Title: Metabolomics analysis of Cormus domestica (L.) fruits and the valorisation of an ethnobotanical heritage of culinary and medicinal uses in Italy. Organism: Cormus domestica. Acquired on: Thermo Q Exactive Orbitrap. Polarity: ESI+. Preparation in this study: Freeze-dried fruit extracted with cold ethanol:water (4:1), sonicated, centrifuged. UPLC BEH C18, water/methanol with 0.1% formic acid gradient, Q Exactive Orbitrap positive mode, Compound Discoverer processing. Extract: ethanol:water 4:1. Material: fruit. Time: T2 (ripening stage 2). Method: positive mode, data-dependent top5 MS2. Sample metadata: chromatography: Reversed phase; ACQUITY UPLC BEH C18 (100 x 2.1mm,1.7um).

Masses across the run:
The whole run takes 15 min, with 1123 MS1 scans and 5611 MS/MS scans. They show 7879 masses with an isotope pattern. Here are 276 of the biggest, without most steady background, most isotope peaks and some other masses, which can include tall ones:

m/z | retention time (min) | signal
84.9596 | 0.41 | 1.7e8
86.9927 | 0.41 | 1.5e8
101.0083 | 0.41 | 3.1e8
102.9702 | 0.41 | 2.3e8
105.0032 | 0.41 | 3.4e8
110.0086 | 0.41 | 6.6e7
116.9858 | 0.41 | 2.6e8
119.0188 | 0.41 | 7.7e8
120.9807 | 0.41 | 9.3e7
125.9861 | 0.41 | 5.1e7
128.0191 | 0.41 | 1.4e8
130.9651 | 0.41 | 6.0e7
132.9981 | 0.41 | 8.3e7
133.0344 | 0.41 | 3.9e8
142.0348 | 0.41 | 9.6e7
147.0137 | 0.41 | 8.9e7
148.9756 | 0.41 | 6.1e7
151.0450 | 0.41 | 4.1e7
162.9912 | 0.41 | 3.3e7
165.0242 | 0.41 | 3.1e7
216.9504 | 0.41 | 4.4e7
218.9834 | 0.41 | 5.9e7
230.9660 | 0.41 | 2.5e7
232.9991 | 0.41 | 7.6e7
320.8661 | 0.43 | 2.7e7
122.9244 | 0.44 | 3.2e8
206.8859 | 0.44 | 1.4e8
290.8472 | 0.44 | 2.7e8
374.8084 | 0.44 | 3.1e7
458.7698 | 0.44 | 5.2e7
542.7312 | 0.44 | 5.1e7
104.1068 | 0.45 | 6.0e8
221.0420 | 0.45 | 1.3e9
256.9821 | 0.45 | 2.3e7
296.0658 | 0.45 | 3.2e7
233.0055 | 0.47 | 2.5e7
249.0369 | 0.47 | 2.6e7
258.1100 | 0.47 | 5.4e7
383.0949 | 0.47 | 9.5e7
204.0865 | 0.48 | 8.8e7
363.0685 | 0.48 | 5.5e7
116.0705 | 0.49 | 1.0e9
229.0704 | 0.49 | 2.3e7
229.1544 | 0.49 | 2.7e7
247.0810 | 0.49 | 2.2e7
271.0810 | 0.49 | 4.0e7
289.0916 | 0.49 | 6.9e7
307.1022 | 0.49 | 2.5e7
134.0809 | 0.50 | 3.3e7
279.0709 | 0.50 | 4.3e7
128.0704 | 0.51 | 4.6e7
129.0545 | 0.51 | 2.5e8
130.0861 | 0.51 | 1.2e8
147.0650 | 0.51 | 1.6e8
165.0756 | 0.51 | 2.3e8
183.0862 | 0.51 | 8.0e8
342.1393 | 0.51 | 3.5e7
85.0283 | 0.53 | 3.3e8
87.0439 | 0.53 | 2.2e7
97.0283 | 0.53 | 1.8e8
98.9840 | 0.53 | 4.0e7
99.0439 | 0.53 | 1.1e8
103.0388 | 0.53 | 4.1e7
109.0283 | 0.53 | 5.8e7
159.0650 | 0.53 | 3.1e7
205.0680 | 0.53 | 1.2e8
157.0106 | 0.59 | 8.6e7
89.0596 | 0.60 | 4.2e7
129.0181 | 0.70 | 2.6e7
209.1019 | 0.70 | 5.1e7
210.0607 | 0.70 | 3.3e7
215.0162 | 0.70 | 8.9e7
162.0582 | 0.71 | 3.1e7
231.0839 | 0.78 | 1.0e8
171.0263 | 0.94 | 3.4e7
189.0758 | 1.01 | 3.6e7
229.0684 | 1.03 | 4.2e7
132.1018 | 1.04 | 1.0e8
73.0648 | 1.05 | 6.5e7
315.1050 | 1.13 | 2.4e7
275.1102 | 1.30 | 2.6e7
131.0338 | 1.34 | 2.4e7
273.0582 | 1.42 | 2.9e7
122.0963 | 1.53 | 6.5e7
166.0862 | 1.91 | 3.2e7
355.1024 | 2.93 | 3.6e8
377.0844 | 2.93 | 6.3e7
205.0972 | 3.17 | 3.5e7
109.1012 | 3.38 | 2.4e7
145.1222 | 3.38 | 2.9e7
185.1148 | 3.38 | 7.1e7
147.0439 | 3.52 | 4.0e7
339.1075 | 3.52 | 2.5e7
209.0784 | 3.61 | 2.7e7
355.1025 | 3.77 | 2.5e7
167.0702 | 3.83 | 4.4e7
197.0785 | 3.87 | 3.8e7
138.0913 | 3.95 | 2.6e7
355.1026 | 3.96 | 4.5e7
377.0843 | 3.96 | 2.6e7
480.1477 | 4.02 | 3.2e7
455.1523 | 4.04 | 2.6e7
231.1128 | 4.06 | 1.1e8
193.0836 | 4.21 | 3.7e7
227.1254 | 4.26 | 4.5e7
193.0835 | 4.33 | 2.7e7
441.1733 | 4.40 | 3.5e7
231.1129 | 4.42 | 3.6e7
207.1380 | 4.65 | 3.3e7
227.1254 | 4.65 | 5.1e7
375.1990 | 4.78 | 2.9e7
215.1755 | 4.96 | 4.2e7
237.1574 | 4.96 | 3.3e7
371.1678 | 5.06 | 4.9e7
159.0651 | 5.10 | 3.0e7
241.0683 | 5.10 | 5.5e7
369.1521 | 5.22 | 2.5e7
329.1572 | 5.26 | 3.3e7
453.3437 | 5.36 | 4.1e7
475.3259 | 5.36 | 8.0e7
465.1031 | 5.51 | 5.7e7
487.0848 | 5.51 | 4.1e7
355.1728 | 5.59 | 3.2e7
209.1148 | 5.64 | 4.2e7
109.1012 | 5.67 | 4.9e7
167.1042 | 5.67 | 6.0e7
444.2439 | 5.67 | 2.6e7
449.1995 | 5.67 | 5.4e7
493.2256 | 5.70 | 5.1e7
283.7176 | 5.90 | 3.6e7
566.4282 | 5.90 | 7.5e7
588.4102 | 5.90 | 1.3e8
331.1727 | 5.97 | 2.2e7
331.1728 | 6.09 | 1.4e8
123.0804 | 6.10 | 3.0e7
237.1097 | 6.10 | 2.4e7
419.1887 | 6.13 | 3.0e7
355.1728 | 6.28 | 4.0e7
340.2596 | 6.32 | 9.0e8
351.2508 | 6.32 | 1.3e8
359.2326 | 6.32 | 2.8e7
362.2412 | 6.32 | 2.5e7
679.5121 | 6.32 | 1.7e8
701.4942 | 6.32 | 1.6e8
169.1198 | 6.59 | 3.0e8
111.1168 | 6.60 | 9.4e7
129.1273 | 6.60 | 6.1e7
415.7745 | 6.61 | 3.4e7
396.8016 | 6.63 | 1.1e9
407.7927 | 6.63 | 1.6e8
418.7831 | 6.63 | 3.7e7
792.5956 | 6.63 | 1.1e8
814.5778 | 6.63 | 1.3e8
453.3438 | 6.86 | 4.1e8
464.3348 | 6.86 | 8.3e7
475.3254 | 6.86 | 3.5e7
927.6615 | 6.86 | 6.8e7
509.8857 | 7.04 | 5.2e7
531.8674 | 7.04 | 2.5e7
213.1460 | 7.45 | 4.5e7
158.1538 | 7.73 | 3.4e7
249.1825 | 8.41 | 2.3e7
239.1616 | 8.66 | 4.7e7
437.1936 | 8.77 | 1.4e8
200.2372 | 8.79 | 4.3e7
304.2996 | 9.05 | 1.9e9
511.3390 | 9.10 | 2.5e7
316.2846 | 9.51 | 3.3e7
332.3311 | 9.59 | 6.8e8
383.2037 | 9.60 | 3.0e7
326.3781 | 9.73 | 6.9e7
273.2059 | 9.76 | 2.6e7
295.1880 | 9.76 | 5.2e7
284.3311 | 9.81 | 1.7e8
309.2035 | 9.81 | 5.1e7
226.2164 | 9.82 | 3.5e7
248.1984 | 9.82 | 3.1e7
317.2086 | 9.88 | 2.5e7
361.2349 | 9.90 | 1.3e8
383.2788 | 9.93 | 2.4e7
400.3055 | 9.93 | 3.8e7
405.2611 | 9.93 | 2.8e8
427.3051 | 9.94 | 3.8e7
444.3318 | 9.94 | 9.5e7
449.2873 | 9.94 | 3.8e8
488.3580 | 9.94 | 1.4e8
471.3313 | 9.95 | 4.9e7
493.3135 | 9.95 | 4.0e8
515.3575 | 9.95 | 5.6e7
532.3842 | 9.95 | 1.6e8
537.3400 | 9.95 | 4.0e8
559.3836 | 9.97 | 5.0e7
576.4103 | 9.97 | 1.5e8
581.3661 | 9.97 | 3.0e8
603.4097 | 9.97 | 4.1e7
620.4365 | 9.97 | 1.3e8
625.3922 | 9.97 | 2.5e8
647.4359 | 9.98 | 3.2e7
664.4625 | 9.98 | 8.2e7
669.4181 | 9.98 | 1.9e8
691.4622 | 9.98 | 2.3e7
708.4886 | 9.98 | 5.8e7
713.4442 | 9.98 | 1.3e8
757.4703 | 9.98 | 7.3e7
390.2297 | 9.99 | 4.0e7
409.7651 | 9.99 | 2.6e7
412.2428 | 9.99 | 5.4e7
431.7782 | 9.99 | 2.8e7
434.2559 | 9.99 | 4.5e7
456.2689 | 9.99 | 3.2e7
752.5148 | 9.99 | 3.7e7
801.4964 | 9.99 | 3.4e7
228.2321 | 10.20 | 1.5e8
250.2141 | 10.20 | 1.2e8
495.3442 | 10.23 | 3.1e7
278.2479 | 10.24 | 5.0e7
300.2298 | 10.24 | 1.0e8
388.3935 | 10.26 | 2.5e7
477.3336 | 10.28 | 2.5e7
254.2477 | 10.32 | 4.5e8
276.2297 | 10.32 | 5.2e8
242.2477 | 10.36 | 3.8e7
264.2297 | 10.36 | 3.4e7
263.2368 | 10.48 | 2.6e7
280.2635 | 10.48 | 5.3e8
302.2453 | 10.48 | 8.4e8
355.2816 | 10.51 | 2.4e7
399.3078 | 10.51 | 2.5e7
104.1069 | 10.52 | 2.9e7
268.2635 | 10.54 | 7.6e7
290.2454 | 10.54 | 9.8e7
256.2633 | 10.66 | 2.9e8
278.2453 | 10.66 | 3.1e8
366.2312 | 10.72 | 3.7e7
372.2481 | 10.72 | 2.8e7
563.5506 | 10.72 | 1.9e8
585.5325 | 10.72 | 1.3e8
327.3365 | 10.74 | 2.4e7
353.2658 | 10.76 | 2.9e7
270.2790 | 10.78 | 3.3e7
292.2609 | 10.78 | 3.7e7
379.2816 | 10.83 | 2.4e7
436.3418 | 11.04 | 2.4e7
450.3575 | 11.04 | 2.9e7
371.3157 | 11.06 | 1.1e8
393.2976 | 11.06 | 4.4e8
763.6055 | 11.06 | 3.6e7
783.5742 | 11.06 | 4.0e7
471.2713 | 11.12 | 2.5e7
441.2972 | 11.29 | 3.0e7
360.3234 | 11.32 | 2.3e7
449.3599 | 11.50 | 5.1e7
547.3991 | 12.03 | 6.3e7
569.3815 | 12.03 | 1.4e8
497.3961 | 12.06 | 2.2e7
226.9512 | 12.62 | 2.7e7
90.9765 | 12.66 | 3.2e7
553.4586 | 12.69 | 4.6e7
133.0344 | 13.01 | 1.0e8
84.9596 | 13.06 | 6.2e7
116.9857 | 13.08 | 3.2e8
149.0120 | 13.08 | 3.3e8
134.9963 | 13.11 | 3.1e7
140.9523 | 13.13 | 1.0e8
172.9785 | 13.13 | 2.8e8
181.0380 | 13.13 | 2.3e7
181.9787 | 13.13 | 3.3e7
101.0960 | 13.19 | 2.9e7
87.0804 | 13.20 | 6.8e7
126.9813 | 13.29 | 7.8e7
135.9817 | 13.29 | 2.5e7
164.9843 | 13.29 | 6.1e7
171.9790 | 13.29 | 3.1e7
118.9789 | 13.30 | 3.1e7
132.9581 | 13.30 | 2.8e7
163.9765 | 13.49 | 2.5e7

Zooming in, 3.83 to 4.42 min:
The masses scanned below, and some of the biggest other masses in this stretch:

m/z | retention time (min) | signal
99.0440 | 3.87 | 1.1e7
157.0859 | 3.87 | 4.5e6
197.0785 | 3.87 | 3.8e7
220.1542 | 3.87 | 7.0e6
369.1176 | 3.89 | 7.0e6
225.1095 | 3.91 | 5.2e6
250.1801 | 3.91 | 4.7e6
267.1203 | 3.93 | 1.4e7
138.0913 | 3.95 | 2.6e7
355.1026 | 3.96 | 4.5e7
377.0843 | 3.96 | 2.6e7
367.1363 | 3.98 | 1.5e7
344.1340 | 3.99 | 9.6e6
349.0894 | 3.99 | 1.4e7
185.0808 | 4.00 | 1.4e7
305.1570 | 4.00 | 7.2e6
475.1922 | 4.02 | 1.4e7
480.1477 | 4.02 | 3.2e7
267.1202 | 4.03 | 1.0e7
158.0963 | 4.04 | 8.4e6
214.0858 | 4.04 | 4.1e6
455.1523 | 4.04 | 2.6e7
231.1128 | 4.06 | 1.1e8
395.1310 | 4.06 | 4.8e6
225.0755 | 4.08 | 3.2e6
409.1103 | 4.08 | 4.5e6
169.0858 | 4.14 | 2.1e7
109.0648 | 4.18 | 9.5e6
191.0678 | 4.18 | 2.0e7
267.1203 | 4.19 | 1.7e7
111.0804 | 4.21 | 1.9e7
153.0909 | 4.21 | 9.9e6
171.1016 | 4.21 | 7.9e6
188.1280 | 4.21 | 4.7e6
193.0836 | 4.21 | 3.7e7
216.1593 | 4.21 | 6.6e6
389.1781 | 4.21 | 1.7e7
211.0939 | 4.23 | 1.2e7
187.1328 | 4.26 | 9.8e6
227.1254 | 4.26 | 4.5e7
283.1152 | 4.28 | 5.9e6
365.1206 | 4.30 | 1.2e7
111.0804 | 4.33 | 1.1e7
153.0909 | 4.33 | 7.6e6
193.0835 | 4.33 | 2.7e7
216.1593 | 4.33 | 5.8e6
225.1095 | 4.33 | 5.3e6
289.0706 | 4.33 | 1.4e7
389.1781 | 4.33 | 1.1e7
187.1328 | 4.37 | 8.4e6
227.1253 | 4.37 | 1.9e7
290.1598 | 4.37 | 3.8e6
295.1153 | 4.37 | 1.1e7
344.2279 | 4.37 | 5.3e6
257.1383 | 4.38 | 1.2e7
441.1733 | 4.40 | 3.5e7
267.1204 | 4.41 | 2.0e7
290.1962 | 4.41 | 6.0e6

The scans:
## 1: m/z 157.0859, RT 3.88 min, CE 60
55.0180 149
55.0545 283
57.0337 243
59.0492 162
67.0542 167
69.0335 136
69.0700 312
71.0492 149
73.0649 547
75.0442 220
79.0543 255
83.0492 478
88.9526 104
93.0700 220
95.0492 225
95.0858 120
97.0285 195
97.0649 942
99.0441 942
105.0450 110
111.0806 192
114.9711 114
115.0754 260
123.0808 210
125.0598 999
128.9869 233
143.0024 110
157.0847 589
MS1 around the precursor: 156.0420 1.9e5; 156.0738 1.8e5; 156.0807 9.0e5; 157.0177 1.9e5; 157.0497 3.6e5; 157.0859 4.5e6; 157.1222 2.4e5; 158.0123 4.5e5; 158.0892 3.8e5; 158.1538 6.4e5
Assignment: The ion is C8H13O3+. Estimated probability 1.00.
Peak assignments: 55.0180 C3H3O+ (C5H10O2 lost); 55.0545 C4H7+ (C4H6O3 lost); 57.0337 C3H5O+ (C5H8O2 lost); 59.0492 C3H7O+ (C5H6O2 lost); 67.0542 C5H7+ (C3H6O3 lost); 69.0335 C4H5O+ (C4H8O2 lost); 69.0700 C5H9+ (C3H4O3 lost); 71.0492 C4H7O+ (C4H6O2 lost); 73.0649 C4H9O+ (C4H4O2 lost); 75.0442 C3H7O2+ (C5H6O lost); 79.0543 C6H7+ (C2H6O3 lost); 83.0492 C5H7O+ (C3H6O2 lost); 93.0700 C7H9+ (CH2O2 + H2O lost); 95.0492 C6H7O+ (C2H6O2 lost); 95.0858 C7H11+ (CH2O3 lost); 97.0285 C5H5O2+ (C3H8O lost); 97.0649 C6H9O+ (C2H4O2 lost); 99.0441 C5H7O2+ (C3H6O lost); 111.0806 C7H11O+ (CH2O2 lost); 115.0754 C6H11O2+ (C2H2O lost); 125.0598 C7H9O2+ (CH4O lost); 157.0847 C8H13O3+ precursor

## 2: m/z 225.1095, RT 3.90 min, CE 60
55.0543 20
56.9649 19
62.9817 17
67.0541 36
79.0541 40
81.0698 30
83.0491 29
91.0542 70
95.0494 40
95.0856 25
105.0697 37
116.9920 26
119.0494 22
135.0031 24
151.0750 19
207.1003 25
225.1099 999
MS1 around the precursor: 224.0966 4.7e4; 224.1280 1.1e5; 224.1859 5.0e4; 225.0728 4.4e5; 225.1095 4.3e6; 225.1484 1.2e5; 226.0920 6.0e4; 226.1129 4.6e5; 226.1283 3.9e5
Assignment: C10H18NaO4+; most likely C10H18O4 as [M+Na]+. No structure assigned. Estimated probability 0.92.
Peak assignments: 55.0543 C4H7+ (C6H11NaO4 lost); 67.0541 C5H7+ (C5H11NaO4 lost); 79.0541 C6H7+; 81.0698 C6H9+ (C4H9NaO4 lost); 83.0491 C5H7O+ (C5H11NaO3 lost); 91.0542 C7H7+; 95.0494 C6H7O+; 95.0856 C7H11+ (C3H7NaO4 lost); 105.0697 C8H9+; 119.0494 C8H7O+; 151.0750 C9H11O2+; 207.1003 C10H16NaO3+ (H2O lost); 225.1099 C10H18NaO4+ precursor
Candidates for C10H18O4 [M+Na]+, with the chance of each: 0.25 Sebacic acid, O=C(O)CCCCCCCCC(=O)O; 0.75 something else

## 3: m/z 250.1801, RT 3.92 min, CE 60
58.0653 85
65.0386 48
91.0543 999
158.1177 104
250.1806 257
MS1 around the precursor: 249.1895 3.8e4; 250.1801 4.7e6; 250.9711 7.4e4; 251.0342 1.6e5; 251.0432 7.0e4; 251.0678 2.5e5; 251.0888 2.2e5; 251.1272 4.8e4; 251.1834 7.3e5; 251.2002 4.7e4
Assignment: C15H24NO2+; most likely C15H24NO2 as [M]+. No structure assigned. Estimated probability 0.91. Class: Benzene and substituted derivatives.
Peak assignments: 58.0653 C3H8N+ (C12H16O2 lost); 65.0386 C5H5+ (C10H19NO2 lost); 91.0543 C7H7+ (C8H17NO2 lost); 158.1177 C8H16NO2+ (C7H8 lost); 250.1806 C15H24NO2+ precursor
Candidates for C15H24NO2 [M]+, with the chance of each: 0.23 C[N+](C)(CCCCCC(=O)O)Cc1ccccc1 (in silico); 0.77 something else

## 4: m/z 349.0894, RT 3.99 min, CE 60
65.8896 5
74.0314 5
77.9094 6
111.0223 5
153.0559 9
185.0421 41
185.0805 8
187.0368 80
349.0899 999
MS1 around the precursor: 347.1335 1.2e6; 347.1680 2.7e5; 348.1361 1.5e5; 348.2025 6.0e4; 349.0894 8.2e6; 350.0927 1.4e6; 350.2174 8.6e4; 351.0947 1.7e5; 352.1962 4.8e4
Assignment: Tentatively O=C(O)C=Cc1ccccc1OC1OC(CO)C(O)C(O)C1O or a related isomer (C15H18O8, [M+Na]+). Estimated probability 0.53.
Peak assignments: 185.0421 C6H10NaO5+ (C9H8O3 lost); 185.0805 C9H13O4+ (C6H5NaO4 lost); 187.0368 C9H8NaO3+ (C6H10O5 lost); 349.0899 C15H18NaO8+ precursor
Candidates for C15H18O8 [M+Na]+, with the chance of each: 0.33 O=C(O)C=Cc1ccccc1OC1OC(CO)C(O)C(O)C1O; 0.67 something else

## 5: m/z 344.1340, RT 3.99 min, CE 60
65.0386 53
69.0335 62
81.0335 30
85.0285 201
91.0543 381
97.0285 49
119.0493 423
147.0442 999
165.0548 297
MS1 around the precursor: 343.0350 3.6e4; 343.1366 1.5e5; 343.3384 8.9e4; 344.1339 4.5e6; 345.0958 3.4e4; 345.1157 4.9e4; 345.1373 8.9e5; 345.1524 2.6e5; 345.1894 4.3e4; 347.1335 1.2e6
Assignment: Elutes with scan 4, and the two masses fit one molecule, C15H18O8, as [M+Na]+ there and [M+NH4]+ here. That would make the ion C15H22NO8+.
Peak assignments: 65.0386 C5H5+; 69.0335 C4H5O+; 85.0285 C4H5O2+; 91.0543 C7H7+; 97.0285 C5H5O2+; 119.0493 C8H7O+; 147.0442 C9H7O2+ (C6H15NO6 lost); 165.0548 C9H9O3+ (C6H13NO5 lost)

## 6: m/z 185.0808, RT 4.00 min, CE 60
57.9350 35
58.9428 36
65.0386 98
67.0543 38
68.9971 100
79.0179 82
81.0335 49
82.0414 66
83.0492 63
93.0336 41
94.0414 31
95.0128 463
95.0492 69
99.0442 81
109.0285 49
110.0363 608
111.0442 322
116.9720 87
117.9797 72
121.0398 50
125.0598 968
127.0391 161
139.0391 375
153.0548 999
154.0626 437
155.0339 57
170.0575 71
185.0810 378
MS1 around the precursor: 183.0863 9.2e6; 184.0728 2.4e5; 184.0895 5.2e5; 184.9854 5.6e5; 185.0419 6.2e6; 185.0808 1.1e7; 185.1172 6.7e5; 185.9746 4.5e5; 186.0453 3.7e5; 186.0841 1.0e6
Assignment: Appears at about the same time as scan 4, whose fragments include this mass, so it may be a piece broken off in the ion source. From this scan alone: C9H13O4+; most likely C9H12O4 as [M+H]+. No structure assigned. Estimated probability 0.97. Class: Phenols.
Peak assignments: 65.0386 C5H5+ (C4H8O4 lost); 68.9971 C3HO2+ (C6H12O2 lost); 79.0179 C5H3O+ (C4H10O3 lost); 81.0335 C5H5O+ (C4H8O3 lost); 83.0492 C5H7O+ (C4H6O3 lost); 93.0336 C6H5O+ (C3H8O3 lost); 95.0128 C5H3O2+ (C4H10O2 lost); 95.0492 C6H7O+ (C3H6O3 lost); 99.0442 C5H7O2+ (C4H6O2 lost); 109.0285 C6H5O2+ (C3H8O2 lost); 110.0363 C6H6O2+•; 111.0442 C6H7O2+ (C3H6O2 lost); 125.0598 C7H9O2+ (C2H4O2 lost); 127.0391 C6H7O3+ (C3H6O lost); 139.0391 C7H7O3+ (C2H6O lost); 153.0548 C8H9O3+ (CH4O lost); 154.0626 C8H10O3+•; 155.0339 C7H7O4+ (C2H6 lost); 185.0810 C9H13O4+ precursor
Candidates for C9H12O4 [M+H]+, with the chance of each: 0.37 3,4,5-Trimethoxyphenol, COc1cc(O)cc(OC)c1OC; 0.06 2,4,5-trimethoxyphenol, COc1cc(OC)c(OC)cc1O; 0.06 2,3,5-trimethoxyphenol, COc1cc(O)c(OC)c(OC)c1; 0.51 something else

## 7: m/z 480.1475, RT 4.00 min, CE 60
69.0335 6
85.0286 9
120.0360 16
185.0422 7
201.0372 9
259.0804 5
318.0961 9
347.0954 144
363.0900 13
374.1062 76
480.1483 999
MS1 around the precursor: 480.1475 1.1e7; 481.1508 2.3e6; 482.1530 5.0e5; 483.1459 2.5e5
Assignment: [M+Na]+ of C20H27NO11: amygdalin, N#CC(OC1OC(COC2OC(CO)C(O)C(O)C2O)C(O)C(O)C1O)c1ccccc1, or an isomer much like it. Estimated probability 0.96. Class: Organooxygen compounds.
Peak assignments: 69.0335 C4H5O+; 85.0286 C4H5O2+; 185.0422 C6H10NaO5+; 201.0372 C6H10NaO6+; 318.0961 C14H17NNaO6+ (C6H10O5 lost); 347.0954 C12H20NaO10+ (C8H7NO lost); 363.0900 C12H20NaO11+ (C8H7N lost); 374.1062 C13H21NNaO10+ (C7H6O lost); 480.1483 C20H27NNaO11+ precursor
Candidates for C20H27NO11 [M+Na]+, with the chance of each: 0.38 amygdalin, N#CC(OC1OC(COC2OC(CO)C(O)C(O)C2O)C(O)C(O)C1O)c1ccccc1; 0.10 Eucalyptosin A, N#CC(OC1OC(CO)C(O)C(O)C1OC1OC(CO)C(O)C(O)C1O)c1ccccc1; 0.04 N#CC(OC1OC(CO)C(OC2OC(CO)C(O)C(O)C2O)C(O)C1O)c1ccccc1; 0.48 something else

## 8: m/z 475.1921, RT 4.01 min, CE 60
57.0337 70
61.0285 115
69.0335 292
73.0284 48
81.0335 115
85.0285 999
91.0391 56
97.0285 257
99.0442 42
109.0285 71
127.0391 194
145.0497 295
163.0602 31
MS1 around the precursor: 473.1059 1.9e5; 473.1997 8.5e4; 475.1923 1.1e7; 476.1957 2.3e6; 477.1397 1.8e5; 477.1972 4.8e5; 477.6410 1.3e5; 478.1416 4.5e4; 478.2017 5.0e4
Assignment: Elutes with scan 7, and the two masses fit one molecule, C20H27NO11, as [M+Na]+ there and [M+NH4]+ here. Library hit: amygdalin; C20H27NO11; [M+NH4]+; N#CC(OC1OC(COC2OC(CO)C(O)C(O)C2O)C(O)C(O)C1O)c1ccccc1. Isomers are not excluded.
Peak assignments: 57.0337 C3H5O+; 61.0285 C2H5O2+; 69.0335 C4H5O+; 73.0284 C3H5O2+; 81.0335 C5H5O+; 85.0285 C4H5O2+; 91.0391 C3H7O3+; 97.0285 C5H5O2+; 99.0442 C5H7O2+; 109.0285 C6H5O2+; 127.0391 C6H7O3+; 145.0497 C6H9O4+; 163.0602 C6H11O5+

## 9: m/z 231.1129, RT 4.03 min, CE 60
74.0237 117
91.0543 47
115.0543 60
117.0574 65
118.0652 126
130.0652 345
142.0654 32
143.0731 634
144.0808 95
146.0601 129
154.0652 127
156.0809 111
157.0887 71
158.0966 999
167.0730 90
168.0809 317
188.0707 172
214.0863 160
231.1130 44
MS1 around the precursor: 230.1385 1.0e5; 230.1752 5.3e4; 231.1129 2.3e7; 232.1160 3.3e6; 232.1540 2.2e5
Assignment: Tetrahydroharman-3-carboxylic acid, C13H14N2O2, [M+H]+, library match (level 2). SMILES CC1NC(C(=O)O)Cc2c1[nH]c1ccccc21.
Peak assignments: 74.0237 C2H4NO2+ (C11H11N lost); 115.0543 C9H7+ (C4H8N2O2 lost); 118.0652 C8H8N+ (C5H7NO2 lost); 130.0652 C9H8N+ indolylmethyl (quinolinium); 142.0654 C10H8N+ (C3H7NO2 lost); 143.0731 C10H9N+•; 144.0808 C10H10N+ (C3H5NO2 lost); 146.0601 C9H8NO+ (C4H7NO lost); 154.0652 C11H8N+ (C2H7NO2 lost); 156.0809 C11H10N+ (C2H5NO2 lost); 158.0966 C11H12N+ (C2H3NO2 lost); 168.0809 C12H10N+ (CH5NO2 lost); 188.0707 C11H10NO2+ (C2H5N lost); 214.0863 C13H12NO2+ (NH3 lost); 231.1130 C13H15N2O2+ precursor

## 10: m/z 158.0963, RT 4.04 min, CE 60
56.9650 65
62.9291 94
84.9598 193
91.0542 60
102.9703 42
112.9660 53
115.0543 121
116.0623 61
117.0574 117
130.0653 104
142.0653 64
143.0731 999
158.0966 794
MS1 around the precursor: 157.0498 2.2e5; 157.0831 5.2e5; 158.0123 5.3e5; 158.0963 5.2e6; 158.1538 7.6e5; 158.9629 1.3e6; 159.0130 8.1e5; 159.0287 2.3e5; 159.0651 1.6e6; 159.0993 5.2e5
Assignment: Comes out with scan 9, which has this ion among its fragments, so it may be a piece broken off in the ion source. Without that clue: The ion is C11H12N+. Possibly formed in the source. Estimated probability 0.98.
Peak assignments: 91.0542 C7H7+ (C4H5N lost); 115.0543 C9H7+ (C2H5N lost); 117.0574 C8H7N+•; 130.0653 C9H8N+ (C2H4 lost); 142.0653 C10H8N+ (CH4 lost); 143.0731 C10H9N+•; 158.0966 C11H12N+ precursor

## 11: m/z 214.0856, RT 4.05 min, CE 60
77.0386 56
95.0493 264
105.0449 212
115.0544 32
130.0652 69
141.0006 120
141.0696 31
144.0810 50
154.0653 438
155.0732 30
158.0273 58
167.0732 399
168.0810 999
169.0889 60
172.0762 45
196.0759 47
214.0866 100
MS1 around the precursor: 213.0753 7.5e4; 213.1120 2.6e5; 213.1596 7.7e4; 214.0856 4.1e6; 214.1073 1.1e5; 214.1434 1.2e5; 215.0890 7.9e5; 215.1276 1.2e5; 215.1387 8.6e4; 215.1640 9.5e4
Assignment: Elutes with scan 9, and together they fit one molecule, C13H14N2O2, as [M+H]+ there and [M+H-NH3]+ here. The ion is then C13H12NO2+.
Peak assignments: 77.0386 C6H5+ (C7H7NO2 lost); 95.0493 C6H7O+ (C7H5NO lost); 130.0652 C9H8N+ (C4H4O2 lost); 144.0810 C10H10N+ (C3H2O2 lost); 154.0653 C11H8N+ (C2H4O2 lost); 167.0732 C12H9N+•; 168.0810 C12H10N+ (CH2O2 lost); 172.0762 C11H10NO+ (C2H2O lost); 196.0759 C13H10NO+ (H2O lost); 214.0866 C13H12NO2+ precursor

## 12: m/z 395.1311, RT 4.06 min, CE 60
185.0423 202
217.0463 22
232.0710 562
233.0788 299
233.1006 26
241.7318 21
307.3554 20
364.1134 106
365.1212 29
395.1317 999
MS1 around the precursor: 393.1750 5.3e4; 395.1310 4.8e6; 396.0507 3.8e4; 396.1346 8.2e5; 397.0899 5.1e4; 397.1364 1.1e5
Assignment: [M+Na]+ of Syringin (C17H24O9); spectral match. c1(OC)cc(C=CCO)cc(OC)c1OC1OC(CO)C(O)C(O)C1O Stereochemistry is not determined. Compound class: Organic oxygen compounds > Organooxygen compounds.
Peak assignments: 185.0423 C6H10NaO5+; 232.0710 C11H13NaO4+•; 233.0788 C11H14NaO4+ (C6H10O5 lost); 364.1134 C16H21NaO8+•; 365.1212 C16H22NaO8+ (CH2O lost); 395.1317 C17H24NaO9+ precursor

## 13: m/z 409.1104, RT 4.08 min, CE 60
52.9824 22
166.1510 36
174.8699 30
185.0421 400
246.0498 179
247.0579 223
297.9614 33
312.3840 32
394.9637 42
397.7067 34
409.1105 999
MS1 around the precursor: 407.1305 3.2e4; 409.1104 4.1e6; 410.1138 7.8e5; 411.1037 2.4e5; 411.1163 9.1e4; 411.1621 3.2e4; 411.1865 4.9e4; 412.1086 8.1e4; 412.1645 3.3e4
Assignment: C17H22NaO10+; most likely C17H22O10 as [M+Na]+. No structure assigned. Estimated probability 0.95. Class: Organooxygen compounds.
Peak assignments: 185.0421 C6H10NaO5+; 246.0498 C11H11NaO5+•; 247.0579 C11H12NaO5+ (C6H10O5 lost); 409.1105 C17H22NaO10+ precursor
Candidates for C17H22O10 [M+Na]+, with the chance of each: 0.48 Sinapic acid O-glucoside, COc1cc(C=CC(=O)O)cc(OC)c1OC1OC(CO)C(O)C(O)C1O; 0.03 Sinapoylhexoside, COc1cc(C=CC(=O)OC2OC(CO)C(O)C(O)C2O)cc(OC)c1O; 0.49 something else

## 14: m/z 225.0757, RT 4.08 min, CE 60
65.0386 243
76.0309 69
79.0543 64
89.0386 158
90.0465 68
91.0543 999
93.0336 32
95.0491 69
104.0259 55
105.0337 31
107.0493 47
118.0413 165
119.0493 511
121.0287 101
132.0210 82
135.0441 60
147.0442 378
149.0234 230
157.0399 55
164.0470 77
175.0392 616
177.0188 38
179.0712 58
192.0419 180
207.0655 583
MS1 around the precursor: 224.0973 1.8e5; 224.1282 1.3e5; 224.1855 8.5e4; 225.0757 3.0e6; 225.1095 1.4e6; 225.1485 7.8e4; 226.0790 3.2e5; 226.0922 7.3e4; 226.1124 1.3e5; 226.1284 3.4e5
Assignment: C11H12O5, seen as [M+H]+. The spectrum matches Sinapic acid, COc1cc(C=CC(=O)O)cc(OC)c1O (MSI level 2).
Peak assignments: 65.0386 C5H5+ (C6H8O5 lost); 79.0543 C6H7+ (C5H6O5 lost); 89.0386 C7H5+ (C4H8O5 lost); 91.0543 C7H7+ benzyl/tropylium; 93.0336 C6H5O+ (C5H8O4 lost); 95.0491 C6H7O+ (C5H6O4 lost); 105.0337 C7H5O+ (C4H8O4 lost); 107.0493 C7H7O+ (C4H6O4 lost); 118.0413 C8H6O+•; 119.0493 C8H7O+ (C3H6O4 lost); 121.0287 C7H5O2+ (C4H8O3 lost); 135.0441 C8H7O2+ (C3H6O3 lost); 147.0442 C9H7O2+ coumaroyl acylium; 149.0234 C8H5O3+ (C3H8O2 lost); 175.0392 C10H7O3+; 177.0188 C9H5O4+; 179.0712 C10H11O3+ (CH2O2 lost); 192.0419 C10H8O4+•; 207.0655 C11H11O4+ (H2O lost)

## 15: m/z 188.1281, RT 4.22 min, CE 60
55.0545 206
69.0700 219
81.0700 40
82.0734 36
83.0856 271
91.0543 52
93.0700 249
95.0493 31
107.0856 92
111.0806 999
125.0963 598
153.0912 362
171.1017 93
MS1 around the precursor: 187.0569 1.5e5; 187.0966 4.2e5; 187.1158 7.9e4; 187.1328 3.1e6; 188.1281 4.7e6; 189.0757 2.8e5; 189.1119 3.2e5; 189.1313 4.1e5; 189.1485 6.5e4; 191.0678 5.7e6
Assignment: The ion is C9H18NO3+. Estimated probability 1.00. Class: Lactones.
Peak assignments: 55.0545 C4H7+ (C5H11NO3 lost); 69.0700 C5H9+ (C4H9NO3 lost); 83.0856 C6H11+ (C3H7NO3 lost); 91.0543 C7H7+; 93.0700 C7H9+; 107.0856 C8H11+; 111.0806 C7H11O+ (C2H7NO2 lost); 125.0963 C8H13O+ (CH5NO2 lost); 153.0912 C9H13O2+ (H2O + NH3 lost); 171.1017 C9H15O3+ (NH3 lost)

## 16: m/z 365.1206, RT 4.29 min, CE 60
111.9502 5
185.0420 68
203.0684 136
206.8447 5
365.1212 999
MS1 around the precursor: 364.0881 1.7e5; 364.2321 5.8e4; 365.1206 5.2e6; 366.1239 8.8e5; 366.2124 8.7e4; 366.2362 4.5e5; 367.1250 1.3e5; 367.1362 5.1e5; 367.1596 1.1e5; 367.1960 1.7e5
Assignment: The ion is C16H22NaO8+. Estimated probability 0.96.
Peak assignments: 185.0420 C6H10NaO5+ (C10H12O3 lost); 203.0684 C10H12NaO3+ (C6H10O5 lost); 365.1212 C16H22NaO8+ precursor
Candidates for C16H22O8 [M+Na]+, with the chance of each: 0.10 Myzodendrone, CC(=O)CCc1ccc(O)c(OC2OC(CO)C(O)C(O)C2O)c1; 0.05 COC(=O)CCc1ccc(OC2OC(CO)C(O)C(O)C2O)cc1; 0.85 something else

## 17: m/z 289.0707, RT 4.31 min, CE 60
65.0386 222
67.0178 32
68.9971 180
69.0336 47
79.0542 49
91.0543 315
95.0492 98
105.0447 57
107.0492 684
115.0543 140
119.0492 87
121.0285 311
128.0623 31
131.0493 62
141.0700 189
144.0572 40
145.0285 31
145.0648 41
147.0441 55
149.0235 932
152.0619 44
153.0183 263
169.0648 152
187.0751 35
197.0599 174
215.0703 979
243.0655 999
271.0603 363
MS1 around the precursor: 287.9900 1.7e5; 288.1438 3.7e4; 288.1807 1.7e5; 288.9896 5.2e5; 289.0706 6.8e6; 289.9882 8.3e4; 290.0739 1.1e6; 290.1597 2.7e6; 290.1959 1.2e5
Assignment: Tentative: Dihydrokaempferol (C15H12O6, [M+H]+), O=C1c2c(O)cc(O)cc2OC(c2ccc(O)cc2)C1O, or a close isomer. The spectrum does not separate it from Maesopsin (O=C1c2c(O)cc(O)cc2OC1(O)Cc1ccc(O)cc1). Class: Phenylpropanoids and polyketides / Flavonoids.
Peak assignments: 65.0386 C5H5+; 68.9971 C3HO2+; 91.0543 C7H7+ (C8H6O6 lost); 107.0492 C7H7O+ (C8H6O5 lost); 115.0543 C9H7+ (C6H6O6 lost); 119.0492 C8H7O+ (C7H6O5 lost); 121.0285 C7H5O2+ (C8H8O4 lost); 131.0493 C9H7O+ (C6H6O5 lost); 141.0700 C11H9+ (C4H4O6 lost); 145.0285 C9H5O2+ (C6H8O4 lost); 145.0648 C10H9O+ (C5H4O5 lost); 147.0441 C9H7O2+ (C6H6O4 lost); 149.0235 C8H5O3+ (C7H8O3 lost); 153.0183 C7H5O4+ (C8H8O2 lost); 169.0648 C12H9O+ (C3H4O5 lost); 187.0751 C12H11O2+ (C3H2O4 lost); 197.0599 C13H9O2+ (C2H4O4 lost); 215.0703 C13H11O3+ (C2H2O3 lost); 243.0655 C14H11O4+ (CH2O2 lost); 271.0603 C15H11O5+ (H2O lost)

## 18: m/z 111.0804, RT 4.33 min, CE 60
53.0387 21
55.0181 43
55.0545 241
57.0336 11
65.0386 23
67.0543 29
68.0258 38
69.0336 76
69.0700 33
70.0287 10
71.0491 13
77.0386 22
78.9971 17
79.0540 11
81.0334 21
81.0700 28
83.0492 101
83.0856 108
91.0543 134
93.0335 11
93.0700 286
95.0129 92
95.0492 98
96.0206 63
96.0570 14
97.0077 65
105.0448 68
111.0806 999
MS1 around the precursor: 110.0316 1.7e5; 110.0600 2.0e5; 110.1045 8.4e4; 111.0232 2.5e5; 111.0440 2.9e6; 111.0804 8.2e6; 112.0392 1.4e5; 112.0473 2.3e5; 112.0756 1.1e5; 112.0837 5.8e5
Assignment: The ion is C7H11O+. Estimated probability 0.97.
Peak assignments: 53.0387 C4H5+ (C3H6O lost); 55.0181 C3H3O+ (C4H8 lost); 55.0545 C4H7+ (C3H4O lost); 65.0386 C5H5+ (C2H6O lost); 67.0543 C5H7+ (C2H4O lost); 69.0336 C4H5O+ (C3H6 lost); 69.0700 C5H9+ (C2H2O lost); 71.0491 C4H7O+ (C3H4 lost); 77.0386 C6H5+; 81.0334 C5H5O+ (C2H6 lost); 81.0700 C6H9+ (CH2O lost); 83.0492 C5H7O+ (C2H4 lost); 83.0856 C6H11+ (CO lost); 93.0700 C7H9+ (H2O lost); 95.0492 C6H7O+ (CH4 lost); 111.0806 C7H11O+ precursor

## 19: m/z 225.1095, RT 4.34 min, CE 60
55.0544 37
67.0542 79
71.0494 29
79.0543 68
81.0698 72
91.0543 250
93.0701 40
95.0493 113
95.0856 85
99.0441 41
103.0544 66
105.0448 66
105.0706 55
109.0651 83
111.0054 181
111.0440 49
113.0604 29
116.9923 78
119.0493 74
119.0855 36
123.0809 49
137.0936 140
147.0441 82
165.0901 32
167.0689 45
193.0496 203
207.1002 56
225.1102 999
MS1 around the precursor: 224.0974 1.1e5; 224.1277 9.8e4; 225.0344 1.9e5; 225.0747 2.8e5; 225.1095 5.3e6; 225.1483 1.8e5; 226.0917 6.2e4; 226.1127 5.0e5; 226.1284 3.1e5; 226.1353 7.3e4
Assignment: C10H18NaO4+; most likely C10H18O4 as [M+Na]+. No structure assigned. Estimated probability 0.93.
Peak assignments: 55.0544 C4H7+ (C6H11NaO4 lost); 67.0542 C5H7+ (C5H11NaO4 lost); 71.0494 C4H7O+ (C6H11NaO3 lost); 79.0543 C6H7+; 81.0698 C6H9+ (C4H9NaO4 lost); 91.0543 C7H7+; 93.0701 C7H9+; 95.0493 C6H7O+; 95.0856 C7H11+ (C3H7NaO4 lost); 99.0441 C5H7O2+ (C5H11NaO2 lost); 103.0544 C8H7+; 105.0706 C8H9+; 109.0651 C7H9O+; 111.0054 C3H4NaO3+ (C7H14O lost); 111.0440 C6H7O2+; 113.0604 C6H9O2+ (C4H9NaO2 lost); 119.0493 C8H7O+; 119.0855 C9H11+; 123.0809 C8H11O+; 137.0936 C7H14NaO+ (C3H4O3 lost); 167.0689 C7H12NaO3+ (C3H6O lost); 207.1002 C10H16NaO3+ (H2O lost); 225.1102 C10H18NaO4+ precursor

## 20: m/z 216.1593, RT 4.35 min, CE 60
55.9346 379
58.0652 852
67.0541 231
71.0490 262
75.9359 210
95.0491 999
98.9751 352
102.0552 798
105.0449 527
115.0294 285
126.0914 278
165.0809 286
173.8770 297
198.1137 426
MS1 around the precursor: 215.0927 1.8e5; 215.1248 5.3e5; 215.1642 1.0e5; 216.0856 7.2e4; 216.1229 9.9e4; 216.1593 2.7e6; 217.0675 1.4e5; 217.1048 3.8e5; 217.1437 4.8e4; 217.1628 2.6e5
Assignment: The ion is C11H22NO3+. Estimated probability 0.90.
Peak assignments: 58.0652 C3H8N+ (C8H14O3 lost); 67.0541 C5H7+ (C6H15NO3 lost); 71.0490 C4H7O+ (C7H15NO2 lost); 95.0491 C6H7O+; 102.0552 C4H8NO2+ (C7H14O lost); 126.0914 C7H12NO+ (C4H10O2 lost)

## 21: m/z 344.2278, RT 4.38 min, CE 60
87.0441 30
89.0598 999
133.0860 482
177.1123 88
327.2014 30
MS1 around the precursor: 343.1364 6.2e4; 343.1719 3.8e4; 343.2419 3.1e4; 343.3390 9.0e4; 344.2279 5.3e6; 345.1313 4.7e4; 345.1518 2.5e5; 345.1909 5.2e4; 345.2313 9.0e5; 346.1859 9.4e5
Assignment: Best structure, with high confidence: heptaethylene glycol, OCCOCCOCCOCCOCCOCCOCCO (C14H30O8, [M+NH4]+). Estimated probability 0.96. Class: Organooxygen compounds.
Peak assignments: 89.0598 C4H9O2+ (*CCOCCO); 133.0860 C6H13O3+ (*CCOCCOCCO); 177.1123 C8H17O4+ (*CCOCCOCCOCCO)
Candidates for C14H30O8 [M+NH4]+, with the chance of each: 0.96 heptaethylene glycol, OCCOCCOCCOCCOCCOCCOCCO; 0.04 something else

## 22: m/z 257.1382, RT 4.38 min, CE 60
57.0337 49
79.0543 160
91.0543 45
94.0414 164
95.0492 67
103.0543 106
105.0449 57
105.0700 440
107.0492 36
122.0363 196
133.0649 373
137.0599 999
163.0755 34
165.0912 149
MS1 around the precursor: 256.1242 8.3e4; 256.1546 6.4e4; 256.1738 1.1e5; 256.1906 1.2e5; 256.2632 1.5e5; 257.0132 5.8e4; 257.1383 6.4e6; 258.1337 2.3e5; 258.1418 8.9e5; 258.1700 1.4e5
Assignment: C13H21O5+; most likely C13H20O5 as [M+H]+. No structure assigned. Estimated probability 1.00.
Peak assignments: 57.0337 C3H5O+; 79.0543 C6H7+ (C7H14O5 lost); 91.0543 C7H7+ (C6H14O5 lost); 94.0414 C6H6O+•; 95.0492 C6H7O+ (C7H14O4 lost); 103.0543 C8H7+; 105.0700 C8H9+ (C5H12O5 lost); 122.0363 C7H6O2+•; 133.0649 C9H9O+; 137.0599 C8H9O2+ (C5H12O3 lost); 165.0912 C10H13O2+ (C3H8O3 lost)
Candidates for C13H20O5 [M+H]+, with the chance of each: 0.50 2-[4-(3-Hydroxypropyl)-2-methoxyphenoxy]-1,3-propanediol, COc1cc(CCCO)ccc1OC(CO)CO; 0.50 something else

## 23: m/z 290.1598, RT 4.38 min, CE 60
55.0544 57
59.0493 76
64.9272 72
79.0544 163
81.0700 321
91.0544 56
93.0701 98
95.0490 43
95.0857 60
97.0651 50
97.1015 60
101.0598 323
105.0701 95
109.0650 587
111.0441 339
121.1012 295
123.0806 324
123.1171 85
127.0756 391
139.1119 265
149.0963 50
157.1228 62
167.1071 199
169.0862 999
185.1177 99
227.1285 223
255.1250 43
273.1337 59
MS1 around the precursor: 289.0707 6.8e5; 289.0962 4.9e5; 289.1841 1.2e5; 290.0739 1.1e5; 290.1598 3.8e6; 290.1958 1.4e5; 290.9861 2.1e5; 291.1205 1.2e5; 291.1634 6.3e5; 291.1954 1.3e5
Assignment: The ion is C13H24NO6+. Estimated probability 0.99.
Peak assignments: 55.0544 C4H7+; 59.0493 C3H7O+; 79.0544 C6H7+; 81.0700 C6H9+; 91.0544 C7H7+; 93.0701 C7H9+ (C6H15NO6 lost); 95.0490 C6H7O+ (C7H17NO5 lost); 95.0857 C7H11+ (C6H13NO6 lost); 97.0651 C6H9O+ (C7H15NO5 lost); 97.1015 C7H13+ (C6H11NO6 lost); 101.0598 C5H9O2+ (C8H15NO4 lost); 105.0701 C8H9+; 109.0650 C7H9O+ (C6H15NO5 lost); 111.0441 C6H7O2+ (C7H17NO4 lost); 121.1012 C9H13+ (C4H11NO6 lost); 123.0806 C8H11O+ (C5H13NO5 lost); 123.1171 C9H15+ (C4H9NO6 lost); 127.0756 C7H11O2+ (C6H13NO4 lost); 139.1119 C9H15O+ (C4H9NO5 lost); 149.0963 C10H13O+; 157.1228 C9H17O2+ (C4H7NO4 lost); 167.1071 C10H15O2+ (C3H9NO4 lost); 169.0862 C9H13O3+ (C4H11NO3 lost); 185.1177 C10H17O3+ (C3H7NO3 lost); 227.1285 C12H19O4+ (CH5NO2 lost); 273.1337 C13H21O6+ (NH3 lost)

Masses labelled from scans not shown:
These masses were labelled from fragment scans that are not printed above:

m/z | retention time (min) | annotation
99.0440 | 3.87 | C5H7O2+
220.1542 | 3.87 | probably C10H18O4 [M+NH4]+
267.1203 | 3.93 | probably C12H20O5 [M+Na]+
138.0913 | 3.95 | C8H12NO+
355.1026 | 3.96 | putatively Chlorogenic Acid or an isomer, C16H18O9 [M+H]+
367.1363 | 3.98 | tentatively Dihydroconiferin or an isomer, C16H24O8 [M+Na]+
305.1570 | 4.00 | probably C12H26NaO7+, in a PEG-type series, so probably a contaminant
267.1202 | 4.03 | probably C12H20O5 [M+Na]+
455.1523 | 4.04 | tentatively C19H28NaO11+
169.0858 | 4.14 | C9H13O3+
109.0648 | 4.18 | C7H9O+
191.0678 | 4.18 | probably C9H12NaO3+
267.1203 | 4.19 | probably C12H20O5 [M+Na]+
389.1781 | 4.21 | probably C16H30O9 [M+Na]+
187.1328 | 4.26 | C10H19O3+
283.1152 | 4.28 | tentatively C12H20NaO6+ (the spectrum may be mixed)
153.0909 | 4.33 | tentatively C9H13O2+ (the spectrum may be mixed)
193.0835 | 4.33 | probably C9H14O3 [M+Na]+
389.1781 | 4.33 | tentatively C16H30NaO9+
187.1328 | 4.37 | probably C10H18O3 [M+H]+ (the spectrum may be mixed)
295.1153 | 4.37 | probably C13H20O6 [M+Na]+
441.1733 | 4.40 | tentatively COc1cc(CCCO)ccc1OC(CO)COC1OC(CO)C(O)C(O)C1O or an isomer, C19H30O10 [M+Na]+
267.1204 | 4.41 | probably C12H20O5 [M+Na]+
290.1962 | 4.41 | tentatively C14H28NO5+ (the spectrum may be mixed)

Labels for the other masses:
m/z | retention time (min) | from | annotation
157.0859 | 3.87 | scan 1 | C8H13O3+
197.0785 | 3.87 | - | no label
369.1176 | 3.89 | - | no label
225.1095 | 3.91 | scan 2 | probably C10H18O4 [M+Na]+
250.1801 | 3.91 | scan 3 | probably C15H24NO2 [M]+
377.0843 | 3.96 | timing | probably [M+Na]+ of the molecule that gives 355.1026 (putatively Chlorogenic Acid or an isomer)
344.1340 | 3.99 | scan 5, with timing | probably [M+NH4]+ of the molecule that gives 349.0894 (tentatively O=C(O)C=Cc1ccccc1OC1OC(CO)C(O)C(O)C1O or an isomer)
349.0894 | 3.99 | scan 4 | tentatively O=C(O)C=Cc1ccccc1OC1OC(CO)C(O)C(O)C1O or an isomer, C15H18O8 [M+Na]+
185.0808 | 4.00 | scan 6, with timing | C9H13O4+, probably an in-source fragment of the molecule that gives 349.0894 (tentatively O=C(O)C=Cc1ccccc1OC1OC(CO)C(O)C(O)C1O or an isomer)
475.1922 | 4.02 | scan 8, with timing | probably [M+NH4]+ of the molecule that gives 480.1477 (amygdalin or an isomer)
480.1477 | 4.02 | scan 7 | amygdalin or an isomer, C20H27NO11 [M+Na]+
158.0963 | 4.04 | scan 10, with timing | C11H12N+, probably an in-source fragment of the molecule that gives 231.1128 (putatively Tetrahydroharman-3-carboxylic acid)
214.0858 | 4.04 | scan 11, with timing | probably [M+H-NH3]+ of the molecule that gives 231.1128 (putatively Tetrahydroharman-3-carboxylic acid)
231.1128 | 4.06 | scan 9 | putatively Tetrahydroharman-3-carboxylic acid, C13H14N2O2 [M+H]+
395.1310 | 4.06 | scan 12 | putatively Syringin or an isomer, C17H24O9 [M+Na]+
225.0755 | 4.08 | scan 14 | putatively Sinapic acid, C11H12O5 [M+H]+
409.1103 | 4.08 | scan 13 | probably C17H22O10 [M+Na]+
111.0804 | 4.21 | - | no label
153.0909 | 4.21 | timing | probably [M+H-H2O]+ of the molecule that gives 188.1280 (C9H14O3)
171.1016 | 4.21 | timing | probably [M+H]+ of the molecule that gives 188.1280 (C9H14O3)
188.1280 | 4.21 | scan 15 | C9H18NO3+, which with 171.1016, 193.0836 and 153.0909 fits [M+NH4]+ of C9H14O3
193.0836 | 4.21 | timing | probably [M+Na]+ of the molecule that gives 188.1280 (C9H14O3)
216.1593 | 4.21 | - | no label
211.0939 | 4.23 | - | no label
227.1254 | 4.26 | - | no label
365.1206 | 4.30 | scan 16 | C16H22NaO8+
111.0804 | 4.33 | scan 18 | C7H11O+
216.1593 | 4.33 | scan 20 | C11H22NO3+
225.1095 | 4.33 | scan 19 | probably C10H18O4 [M+Na]+
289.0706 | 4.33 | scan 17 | tentatively Dihydrokaempferol or an isomer, C15H12O6 [M+H]+
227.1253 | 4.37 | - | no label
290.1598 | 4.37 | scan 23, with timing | probably [M+NH4]+ of the molecule that gives 295.1153 (C13H20O6)
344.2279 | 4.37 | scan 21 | heptaethylene glycol, C14H30O8 [M+NH4]+, usually a lab contaminant
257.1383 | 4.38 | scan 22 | probably C13H20O5 [M+H]+

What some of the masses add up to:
- At 3.96 min, 2 masses probably come from one molecule, putatively Chlorogenic Acid or an isomer (C16H18O9): 355.1026 [M+H]+ and 377.0843 [M+Na]+.
- At 3.99 min, 3 masses probably come from one molecule, tentatively O=C(O)C=Cc1ccccc1OC1OC(CO)C(O)C(O)C1O or an isomer (C15H18O8): 349.0894 [M+Na]+, 344.1340 [M+NH4]+ and 185.0808 fragment.
- At 4.02 min, 2 masses probably come from one molecule, amygdalin or an isomer (C20H27NO11): 480.1477 [M+Na]+ and 475.1922 [M+NH4]+.
- At 4.06 min, 3 masses probably come from one molecule, putatively Tetrahydroharman-3-carboxylic acid (C13H14N2O2): 231.1128 [M+H]+, 214.0858 [M+H-NH3]+ and 158.0963 fragment.
- At 4.21 min, 4 masses probably come from one molecule, C9H14O3: 188.1280 [M+NH4]+, 171.1016 [M+H]+, 193.0836 [M+Na]+ and 153.0909 [M+H-H2O]+.
- At 4.37 min, 2 masses probably come from one molecule, C13H20O6: 295.1153 [M+Na]+ and 290.1598 [M+NH4]+.